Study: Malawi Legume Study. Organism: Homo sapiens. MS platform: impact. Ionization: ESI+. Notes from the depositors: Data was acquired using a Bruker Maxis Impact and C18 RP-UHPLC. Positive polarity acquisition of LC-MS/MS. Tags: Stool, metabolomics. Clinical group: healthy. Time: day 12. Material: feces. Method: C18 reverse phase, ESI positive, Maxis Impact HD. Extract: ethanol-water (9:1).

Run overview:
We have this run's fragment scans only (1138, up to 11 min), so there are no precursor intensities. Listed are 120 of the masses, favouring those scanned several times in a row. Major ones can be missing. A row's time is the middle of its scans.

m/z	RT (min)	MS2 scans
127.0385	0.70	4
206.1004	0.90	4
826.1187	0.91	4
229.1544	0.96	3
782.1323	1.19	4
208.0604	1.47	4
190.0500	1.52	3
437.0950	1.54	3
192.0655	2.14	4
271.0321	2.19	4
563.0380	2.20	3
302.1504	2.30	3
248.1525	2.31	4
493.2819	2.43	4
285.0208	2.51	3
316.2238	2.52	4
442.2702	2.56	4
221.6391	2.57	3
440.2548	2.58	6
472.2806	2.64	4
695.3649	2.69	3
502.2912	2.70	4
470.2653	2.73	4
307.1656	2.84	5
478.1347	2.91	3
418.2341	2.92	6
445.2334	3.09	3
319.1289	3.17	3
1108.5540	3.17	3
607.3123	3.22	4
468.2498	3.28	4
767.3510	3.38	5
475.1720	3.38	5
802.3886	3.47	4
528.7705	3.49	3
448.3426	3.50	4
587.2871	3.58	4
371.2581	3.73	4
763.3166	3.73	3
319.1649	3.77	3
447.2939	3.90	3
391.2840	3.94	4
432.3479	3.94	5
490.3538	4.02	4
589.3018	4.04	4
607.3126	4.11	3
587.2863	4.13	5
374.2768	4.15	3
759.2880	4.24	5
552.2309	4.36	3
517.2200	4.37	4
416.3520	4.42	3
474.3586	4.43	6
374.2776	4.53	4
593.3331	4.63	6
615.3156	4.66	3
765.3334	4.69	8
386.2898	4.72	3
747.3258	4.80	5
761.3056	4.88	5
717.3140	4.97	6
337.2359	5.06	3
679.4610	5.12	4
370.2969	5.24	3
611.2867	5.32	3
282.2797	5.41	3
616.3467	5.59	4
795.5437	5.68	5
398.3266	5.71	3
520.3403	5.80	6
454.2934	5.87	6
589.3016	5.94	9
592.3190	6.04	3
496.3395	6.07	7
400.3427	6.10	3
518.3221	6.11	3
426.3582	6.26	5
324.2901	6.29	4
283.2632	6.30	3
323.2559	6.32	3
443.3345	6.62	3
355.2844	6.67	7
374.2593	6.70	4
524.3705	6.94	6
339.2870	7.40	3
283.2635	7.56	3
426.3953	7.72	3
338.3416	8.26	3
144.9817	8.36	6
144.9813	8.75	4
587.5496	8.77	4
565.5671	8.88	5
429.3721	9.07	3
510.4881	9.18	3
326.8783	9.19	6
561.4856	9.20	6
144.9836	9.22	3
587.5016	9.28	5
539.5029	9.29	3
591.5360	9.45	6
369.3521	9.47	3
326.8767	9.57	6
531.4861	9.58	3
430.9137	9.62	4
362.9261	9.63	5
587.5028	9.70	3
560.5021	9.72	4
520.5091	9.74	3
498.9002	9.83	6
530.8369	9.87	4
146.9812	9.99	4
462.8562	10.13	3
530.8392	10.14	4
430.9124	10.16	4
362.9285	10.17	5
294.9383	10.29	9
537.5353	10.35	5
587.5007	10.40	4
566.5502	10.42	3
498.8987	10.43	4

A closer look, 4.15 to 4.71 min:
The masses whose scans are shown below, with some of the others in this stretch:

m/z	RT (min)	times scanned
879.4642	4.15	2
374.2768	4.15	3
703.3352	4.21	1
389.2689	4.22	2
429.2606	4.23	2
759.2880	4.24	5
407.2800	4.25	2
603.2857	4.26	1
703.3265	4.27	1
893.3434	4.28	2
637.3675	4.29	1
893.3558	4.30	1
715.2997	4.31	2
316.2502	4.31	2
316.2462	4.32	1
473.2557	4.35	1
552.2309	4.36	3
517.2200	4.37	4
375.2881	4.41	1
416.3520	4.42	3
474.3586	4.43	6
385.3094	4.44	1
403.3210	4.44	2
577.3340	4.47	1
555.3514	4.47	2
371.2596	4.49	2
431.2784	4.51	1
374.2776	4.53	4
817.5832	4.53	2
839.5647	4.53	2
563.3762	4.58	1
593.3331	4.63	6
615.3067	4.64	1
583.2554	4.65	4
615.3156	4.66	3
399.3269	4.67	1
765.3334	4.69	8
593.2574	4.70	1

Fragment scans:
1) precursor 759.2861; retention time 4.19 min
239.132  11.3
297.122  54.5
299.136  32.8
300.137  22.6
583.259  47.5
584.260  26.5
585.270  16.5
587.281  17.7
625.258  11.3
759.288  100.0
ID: Likely formula C39H42N4O12 ([M+H]+, ion C39H43N4O12+). Estimated probability 0.76. Class: Tetrapyrroles and derivatives. This scan alone may not settle the call.
Peaks: 759.288 = C39H43N4O12+ precursor; 625.258 = C36H37N2O8+; 297.122 = C17H17N2O3+

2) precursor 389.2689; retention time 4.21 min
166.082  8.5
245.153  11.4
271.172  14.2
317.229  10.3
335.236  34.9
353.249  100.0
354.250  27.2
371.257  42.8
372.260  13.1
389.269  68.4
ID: Ion formula C24H37O4+; adduct and structure open. Estimated probability 1.00. Class: Steroids and steroid derivatives.
Peaks: 389.269 = C24H37O4+ precursor; 371.257 = C24H35O3+ (loss of H2O); 353.249 = C24H33O2+ (loss of 2 H2O); 335.236 = C24H31O+ (loss of 3 H2O); 245.153 = C16H21O2+

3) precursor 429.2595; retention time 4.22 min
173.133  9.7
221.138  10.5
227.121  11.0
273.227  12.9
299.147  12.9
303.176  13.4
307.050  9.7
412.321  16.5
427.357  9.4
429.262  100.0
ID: Ion formula probably C24H38NaO5+. This scan alone may not settle the call.

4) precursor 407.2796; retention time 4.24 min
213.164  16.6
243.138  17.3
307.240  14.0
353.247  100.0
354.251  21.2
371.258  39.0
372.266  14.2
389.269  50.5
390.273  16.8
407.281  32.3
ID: Tentatively 3-alpha-7-beta-12-keto, CC(CCC(=O)O)C1CCC2C3C(O)CC4CC(O)CCC4(C)C3CC(=O)C12C (C24H38O5, [M+H]+). Estimated probability 0.55. Class: Steroids and steroid derivatives.
Ranked candidates for C24H38O5 [M+H]+: 55% 3-alpha-7-beta-12-keto, CC(CCC(=O)O)C1CCC2C3C(O)CC4CC(O)CCC4(C)C3CC(=O)C12C; 5% 3alpha,12beta-Dihydroxy-11-oxo-5beta-cholan-24-oic Acid, CC(CCC(=O)O)C1CCC2C3CCC4CC(O)CCC4(C)C3C(=O)C(O)C12C; 4% CC(CCC(=O)O)C1CC(=O)C2C3CCC4CC(O)CCC4(C)C3CC(O)C12C; 36% not listed
Peaks: 407.281 = C24H39O5+ precursor; 389.269 = C24H37O4+ (loss of H2O); 371.258 = C24H35O3+ (loss of 2 H2O); 353.247 = C24H33O2+ (loss of 3 H2O); 307.240 = C23H31+; 213.164 = C16H21+

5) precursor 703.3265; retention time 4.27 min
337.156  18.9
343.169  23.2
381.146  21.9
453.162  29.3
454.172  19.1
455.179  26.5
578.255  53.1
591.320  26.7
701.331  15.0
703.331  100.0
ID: Unassigned.

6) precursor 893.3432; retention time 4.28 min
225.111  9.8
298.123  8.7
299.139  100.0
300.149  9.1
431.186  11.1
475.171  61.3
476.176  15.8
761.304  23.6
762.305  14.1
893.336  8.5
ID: Likely formula C44H52N4O16 ([M+H]+, ion C44H53N4O16+). This scan alone may not settle the call. Estimated probability 0.74.
Peaks: 893.336 = C44H53N4O16+ precursor; 761.304 = C39H45N4O12+; 300.149 = C20H18N3+; 299.139 = C17H19N2O3+; 225.111 = C12H17O4+

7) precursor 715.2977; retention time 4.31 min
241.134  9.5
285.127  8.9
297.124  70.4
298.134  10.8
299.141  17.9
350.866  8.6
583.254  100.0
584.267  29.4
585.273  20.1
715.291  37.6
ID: Likely formula C38H42N4O10 ([M+H]+, ion C38H43N4O10+). Estimated probability 0.87. Class: Tetrapyrroles and derivatives. This scan alone may not settle the call.
Peaks: 715.291 = C38H43N4O10+ precursor; 584.267 = C35H38NO7+; 583.254 = C33H35N4O6+; 298.134 = C20H16N3+; 297.124 = C17H17N2O3+; 241.134 = C15H17N2O+

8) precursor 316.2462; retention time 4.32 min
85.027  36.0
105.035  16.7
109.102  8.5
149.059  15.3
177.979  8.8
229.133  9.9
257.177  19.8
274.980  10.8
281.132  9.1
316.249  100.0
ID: Ion formula C17H34NO4+; adduct and structure open. This scan alone may not settle the call.

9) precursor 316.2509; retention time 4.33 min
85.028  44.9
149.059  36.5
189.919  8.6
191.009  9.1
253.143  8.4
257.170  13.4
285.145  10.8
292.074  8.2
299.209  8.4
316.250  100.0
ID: Ion formula C17H34NO4+; adduct and structure open. This scan alone may not settle the call.

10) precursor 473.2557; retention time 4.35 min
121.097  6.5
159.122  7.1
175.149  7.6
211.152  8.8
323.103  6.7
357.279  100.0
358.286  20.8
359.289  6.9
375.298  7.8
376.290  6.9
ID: Likely formula C24H40O7S ([M+H]+, ion C24H41O7S+). Estimated probability 0.83. Class: Steroids and steroid derivatives.
Peaks: 357.279 = C21H41O2S+; 211.152 = C13H23S+; 175.149 = C13H19+

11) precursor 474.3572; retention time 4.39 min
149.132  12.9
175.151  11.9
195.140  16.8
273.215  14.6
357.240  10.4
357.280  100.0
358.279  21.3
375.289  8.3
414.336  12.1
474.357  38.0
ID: Ion formula probably C29H48NO4+. Estimated probability 0.88. Class: Steroids and steroid derivatives.
Peaks: 474.357 = C29H48NO4+ precursor; 414.336 = C27H44NO2+ (loss of C2H4O2); 375.289 = C24H39O3+ (loss of C5H9NO); 357.280 = C24H37O2+; 357.240 = C23H33O3+; 149.132 = C11H17+

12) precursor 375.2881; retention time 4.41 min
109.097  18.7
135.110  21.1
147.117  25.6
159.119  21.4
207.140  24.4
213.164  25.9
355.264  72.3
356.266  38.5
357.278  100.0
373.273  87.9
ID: Ion formula probably C24H39O3+.

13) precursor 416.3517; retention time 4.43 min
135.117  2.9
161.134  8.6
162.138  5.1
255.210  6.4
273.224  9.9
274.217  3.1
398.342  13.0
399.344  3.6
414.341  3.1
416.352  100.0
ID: Tentatively Tomatidine, CC1CCC2(NC1)OC1CC3C4CCC5CC(O)CCC5(C)C4CCC3(C)C1C2C (C27H45NO2, [M+H]+).

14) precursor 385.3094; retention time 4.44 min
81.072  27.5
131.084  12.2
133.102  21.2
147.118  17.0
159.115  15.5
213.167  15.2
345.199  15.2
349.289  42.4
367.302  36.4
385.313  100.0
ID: Ion formula probably C26H41O2+.

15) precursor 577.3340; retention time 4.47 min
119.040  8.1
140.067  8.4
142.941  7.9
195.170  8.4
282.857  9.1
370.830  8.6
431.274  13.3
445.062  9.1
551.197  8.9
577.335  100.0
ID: Ion formula C30H50NaO9+; adduct and structure open. This ion alone may not settle the call.

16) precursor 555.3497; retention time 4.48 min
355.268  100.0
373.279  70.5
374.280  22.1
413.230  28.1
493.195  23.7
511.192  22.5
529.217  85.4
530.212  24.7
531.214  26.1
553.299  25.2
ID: Ion formula probably C30H51O9+. This scan alone may not settle the call. Some main peaks are unassigned, so the spectrum may be mixed.

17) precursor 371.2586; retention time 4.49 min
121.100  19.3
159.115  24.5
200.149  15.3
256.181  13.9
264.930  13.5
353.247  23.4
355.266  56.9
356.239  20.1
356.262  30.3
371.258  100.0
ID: Ion formula probably C24H35O3+. Some main peaks are unassigned, so the spectrum may be mixed.

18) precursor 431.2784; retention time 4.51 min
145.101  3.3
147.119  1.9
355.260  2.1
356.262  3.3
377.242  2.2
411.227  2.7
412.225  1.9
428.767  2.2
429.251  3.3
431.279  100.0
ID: Ion formula C24H40NaO5+; adduct and structure open. This scan alone may not settle the call.

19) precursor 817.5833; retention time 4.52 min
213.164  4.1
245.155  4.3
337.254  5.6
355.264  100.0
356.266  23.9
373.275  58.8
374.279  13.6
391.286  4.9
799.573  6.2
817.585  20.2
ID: Ion formula C48H81O10+; adduct and structure open. Estimated probability 1.00. Class: Steroids and steroid derivatives.
Peaks: 817.585 = C48H81O10+ precursor; 799.573 = C48H79O9+ (loss of H2O); 391.286 = C24H39O4+; 373.275 = C24H37O3+; 355.264 = C24H35O2+; 337.254 = C24H33O+; 245.155 = C16H21O2+; 213.164 = C16H21+

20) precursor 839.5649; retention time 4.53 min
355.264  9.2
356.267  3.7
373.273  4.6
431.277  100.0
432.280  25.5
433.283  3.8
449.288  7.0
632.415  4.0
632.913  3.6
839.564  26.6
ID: Ion formula C48H80NaO10+; adduct and structure open. Estimated probability 1.00. Class: Steroids and steroid derivatives.
Peaks: 839.564 = C48H80NaO10+ precursor; 355.264 = C24H35O2+

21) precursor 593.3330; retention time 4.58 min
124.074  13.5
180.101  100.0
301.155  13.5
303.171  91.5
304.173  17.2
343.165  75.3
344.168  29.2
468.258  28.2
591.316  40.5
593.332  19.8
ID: Likely formula C33H44N4O6 ([M+H]+, ion C33H45N4O6+). Estimated probability 0.94. Class: Tetrapyrroles and derivatives.
Ranked candidates for C33H44N4O6 [M+H]+: 47% Urobilinogen, CCC1=C(C)C(Cc2[nH]c(Cc3[nH]c(CC4NC(=O)C(C)=C4CC)c(C)c3CCC(=O)O)c(CCC(=O)O)c2C)NC1=O; 14% CCC1=C(C)C(Cc2[nH]c(Cc3[nH]c(CC4NC(=O)C(CC)=C4C)c(C)c3CCC(=O)O)c(CCC(=O)O)c2C)NC1=O; 39% not listed
Peaks: 593.332 = C33H45N4O6+ precursor; 343.165 = C19H23N2O4+; 303.171 = C17H23N2O3+; 301.155 = C17H21N2O3+; 180.101 = C10H14NO2+

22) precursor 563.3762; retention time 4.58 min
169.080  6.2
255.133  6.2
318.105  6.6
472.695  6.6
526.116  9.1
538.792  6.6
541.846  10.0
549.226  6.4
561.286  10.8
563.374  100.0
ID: Ion formula probably C27H56NaO10+. This ion alone may not settle the call.

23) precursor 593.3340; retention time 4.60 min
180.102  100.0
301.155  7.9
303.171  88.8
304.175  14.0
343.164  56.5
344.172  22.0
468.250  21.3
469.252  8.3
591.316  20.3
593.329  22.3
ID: Likely formula C33H44N4O6 ([M+H]+, ion C33H45N4O6+). Estimated probability 0.97. Class: Tetrapyrroles and derivatives.
Ranked candidates for C33H44N4O6 [M+H]+: 47% Urobilinogen, CCC1=C(C)C(Cc2[nH]c(Cc3[nH]c(CC4NC(=O)C(C)=C4CC)c(C)c3CCC(=O)O)c(CCC(=O)O)c2C)NC1=O; 14% CCC1=C(C)C(Cc2[nH]c(Cc3[nH]c(CC4NC(=O)C(CC)=C4C)c(C)c3CCC(=O)O)c(CCC(=O)O)c2C)NC1=O; 39% not listed
Peaks: 593.329 = C33H45N4O6+ precursor; 343.164 = C19H23N2O4+; 303.171 = C17H23N2O3+; 301.155 = C17H21N2O3+; 180.102 = C10H14NO2+

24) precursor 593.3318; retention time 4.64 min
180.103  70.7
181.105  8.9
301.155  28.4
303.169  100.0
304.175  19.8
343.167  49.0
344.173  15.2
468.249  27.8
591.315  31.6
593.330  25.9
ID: Likely formula C33H44N4O6 ([M+H]+, ion C33H45N4O6+). Estimated probability 0.98. Class: Tetrapyrroles and derivatives.
Ranked candidates for C33H44N4O6 [M+H]+: 47% Urobilinogen, CCC1=C(C)C(Cc2[nH]c(Cc3[nH]c(CC4NC(=O)C(C)=C4CC)c(C)c3CCC(=O)O)c(CCC(=O)O)c2C)NC1=O; 14% CCC1=C(C)C(Cc2[nH]c(Cc3[nH]c(CC4NC(=O)C(CC)=C4C)c(C)c3CCC(=O)O)c(CCC(=O)O)c2C)NC1=O; 39% not listed
Peaks: 593.330 = C33H45N4O6+ precursor; 344.173 = C22H22N3O+; 303.169 = C17H23N2O3+; 301.155 = C17H21N2O3+; 180.103 = C10H14NO2+

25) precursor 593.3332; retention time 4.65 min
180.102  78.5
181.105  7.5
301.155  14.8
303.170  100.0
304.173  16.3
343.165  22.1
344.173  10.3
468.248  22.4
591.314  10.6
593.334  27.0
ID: Likely formula C33H44N4O6 ([M+H]+, ion C33H45N4O6+). Estimated probability 0.99. Class: Tetrapyrroles and derivatives.
Ranked candidates for C33H44N4O6 [M+H]+: 47% Urobilinogen, CCC1=C(C)C(Cc2[nH]c(Cc3[nH]c(CC4NC(=O)C(C)=C4CC)c(C)c3CCC(=O)O)c(CCC(=O)O)c2C)NC1=O; 14% CCC1=C(C)C(Cc2[nH]c(Cc3[nH]c(CC4NC(=O)C(CC)=C4C)c(C)c3CCC(=O)O)c(CCC(=O)O)c2C)NC1=O; 39% not listed
Peaks: 593.334 = C33H45N4O6+ precursor; 468.248 = C26H34N3O5+; 344.173 = C22H22N3O+; 343.165 = C19H23N2O4+; 303.170 = C17H23N2O3+; 301.155 = C17H21N2O3+; 180.102 = C10H14NO2+

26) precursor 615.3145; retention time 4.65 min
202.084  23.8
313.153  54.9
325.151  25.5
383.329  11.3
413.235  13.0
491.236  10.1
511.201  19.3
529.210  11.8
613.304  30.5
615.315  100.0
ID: Appears at about the same time as scan 21, and the two masses fit one molecule, C33H44N4O6, as [M+H]+ there and [M+Na]+ here. So this ion is probably C33H44N4NaO6+.
Ranked candidates for C33H44N4O6 [M+Na]+: 47% Urobilinogen, CCC1=C(C)C(Cc2[nH]c(Cc3[nH]c(CC4NC(=O)C(C)=C4CC)c(C)c3CCC(=O)O)c(CCC(=O)O)c2C)NC1=O; 53% not listed
Peaks: 615.315 = C33H44N4NaO6+ precursor; 491.236 = C28H36NaO6+; 202.084 = C10H13NNaO2+

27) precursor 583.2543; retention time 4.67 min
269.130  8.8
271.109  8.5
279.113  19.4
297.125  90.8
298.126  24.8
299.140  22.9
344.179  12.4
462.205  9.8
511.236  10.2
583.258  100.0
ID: Ion formula probably C33H35N4O6+. Estimated probability 0.68.
Peaks: 583.258 = C33H35N4O6+ precursor; 511.236 = C30H31N4O4+ (loss of C3H4O2); 344.179 = C15H26N3O6+; 299.140 = C17H19N2O3+; 279.113 = C17H15N2O2+; 269.130 = C21H17+

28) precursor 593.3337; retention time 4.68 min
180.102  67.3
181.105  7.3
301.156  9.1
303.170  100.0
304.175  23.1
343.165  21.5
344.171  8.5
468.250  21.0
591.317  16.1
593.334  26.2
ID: Likely formula C33H44N4O6 ([M+H]+, ion C33H45N4O6+). Estimated probability 0.99. Class: Tetrapyrroles and derivatives.
Ranked candidates for C33H44N4O6 [M+H]+: 47% Urobilinogen, CCC1=C(C)C(Cc2[nH]c(Cc3[nH]c(CC4NC(=O)C(C)=C4CC)c(C)c3CCC(=O)O)c(CCC(=O)O)c2C)NC1=O; 14% CCC1=C(C)C(Cc2[nH]c(Cc3[nH]c(CC4NC(=O)C(CC)=C4C)c(C)c3CCC(=O)O)c(CCC(=O)O)c2C)NC1=O; 39% not listed
Peaks: 593.334 = C33H45N4O6+ precursor; 343.165 = C19H23N2O4+; 303.170 = C17H23N2O3+; 180.102 = C10H14NO2+

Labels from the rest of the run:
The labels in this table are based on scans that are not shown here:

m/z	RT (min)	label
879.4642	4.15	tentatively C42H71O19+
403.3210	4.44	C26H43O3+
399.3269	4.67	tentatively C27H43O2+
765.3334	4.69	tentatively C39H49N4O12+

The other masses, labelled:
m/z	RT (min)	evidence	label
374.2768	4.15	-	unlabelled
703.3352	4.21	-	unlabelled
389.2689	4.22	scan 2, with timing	probably [M+H-H2O]+ of the molecule that gives 407.2800 (tentatively 3-alpha-7-beta-12-keto)
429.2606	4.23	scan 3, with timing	probably [M+Na]+ of the molecule that gives 407.2800 (tentatively 3-alpha-7-beta-12-keto)
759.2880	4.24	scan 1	probably C39H42N4O12 [M+H]+
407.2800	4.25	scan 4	tentatively 3-alpha-7-beta-12-keto, C24H38O5 [M+H]+
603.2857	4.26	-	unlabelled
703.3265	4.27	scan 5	unlabelled
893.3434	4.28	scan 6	probably C44H52N4O16 [M+H]+
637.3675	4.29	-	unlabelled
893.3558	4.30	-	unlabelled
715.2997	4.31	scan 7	probably C38H42N4O10 [M+H]+
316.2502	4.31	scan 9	probably C17H34NO4+
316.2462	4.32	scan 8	probably C17H34NO4+
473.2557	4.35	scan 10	probably C24H40O7S [M+H]+
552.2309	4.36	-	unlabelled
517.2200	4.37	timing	probably [M+2Na-H]+ of the molecule that gives 473.2557 (C24H40O7S)
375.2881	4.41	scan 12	tentatively C24H39O3+
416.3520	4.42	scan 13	tentatively Tomatidine, C27H45NO2 [M+H]+
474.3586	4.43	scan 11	tentatively C29H48NO4+
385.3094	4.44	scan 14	tentatively C26H41O2+
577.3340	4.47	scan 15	probably C30H50NaO9+
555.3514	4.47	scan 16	tentatively C30H51O9+ (the spectrum may be mixed)
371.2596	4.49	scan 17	tentatively C24H35O3+ (the spectrum may be mixed)
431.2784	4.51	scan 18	probably C24H40NaO5+
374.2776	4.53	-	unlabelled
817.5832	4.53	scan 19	C48H81O10+
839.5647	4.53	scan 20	C48H80NaO10+
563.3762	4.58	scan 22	tentatively C27H56NaO10+
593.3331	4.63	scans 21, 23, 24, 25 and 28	probably C33H44N4O6 [M+H]+
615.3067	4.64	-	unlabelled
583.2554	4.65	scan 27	tentatively C33H35N4O6+
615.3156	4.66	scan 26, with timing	probably [M+Na]+ of the molecule that gives 593.3331 (C33H44N4O6)
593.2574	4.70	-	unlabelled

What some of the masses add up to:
- At 4.25 min, 3 masses probably come from one molecule, tentatively 3-alpha-7-beta-12-keto (C24H38O5): 407.2800 [M+H]+, 429.2606 [M+Na]+ and 389.2689 [M+H-H2O]+.
- At 4.35 min, 2 masses probably come from one molecule, C24H40O7S: 473.2557 [M+H]+ and 517.2200 [M+2Na-H]+.
- At 4.63 min, 2 masses probably come from one molecule, C33H44N4O6: 593.3331 [M+H]+ and 615.3156 [M+Na]+.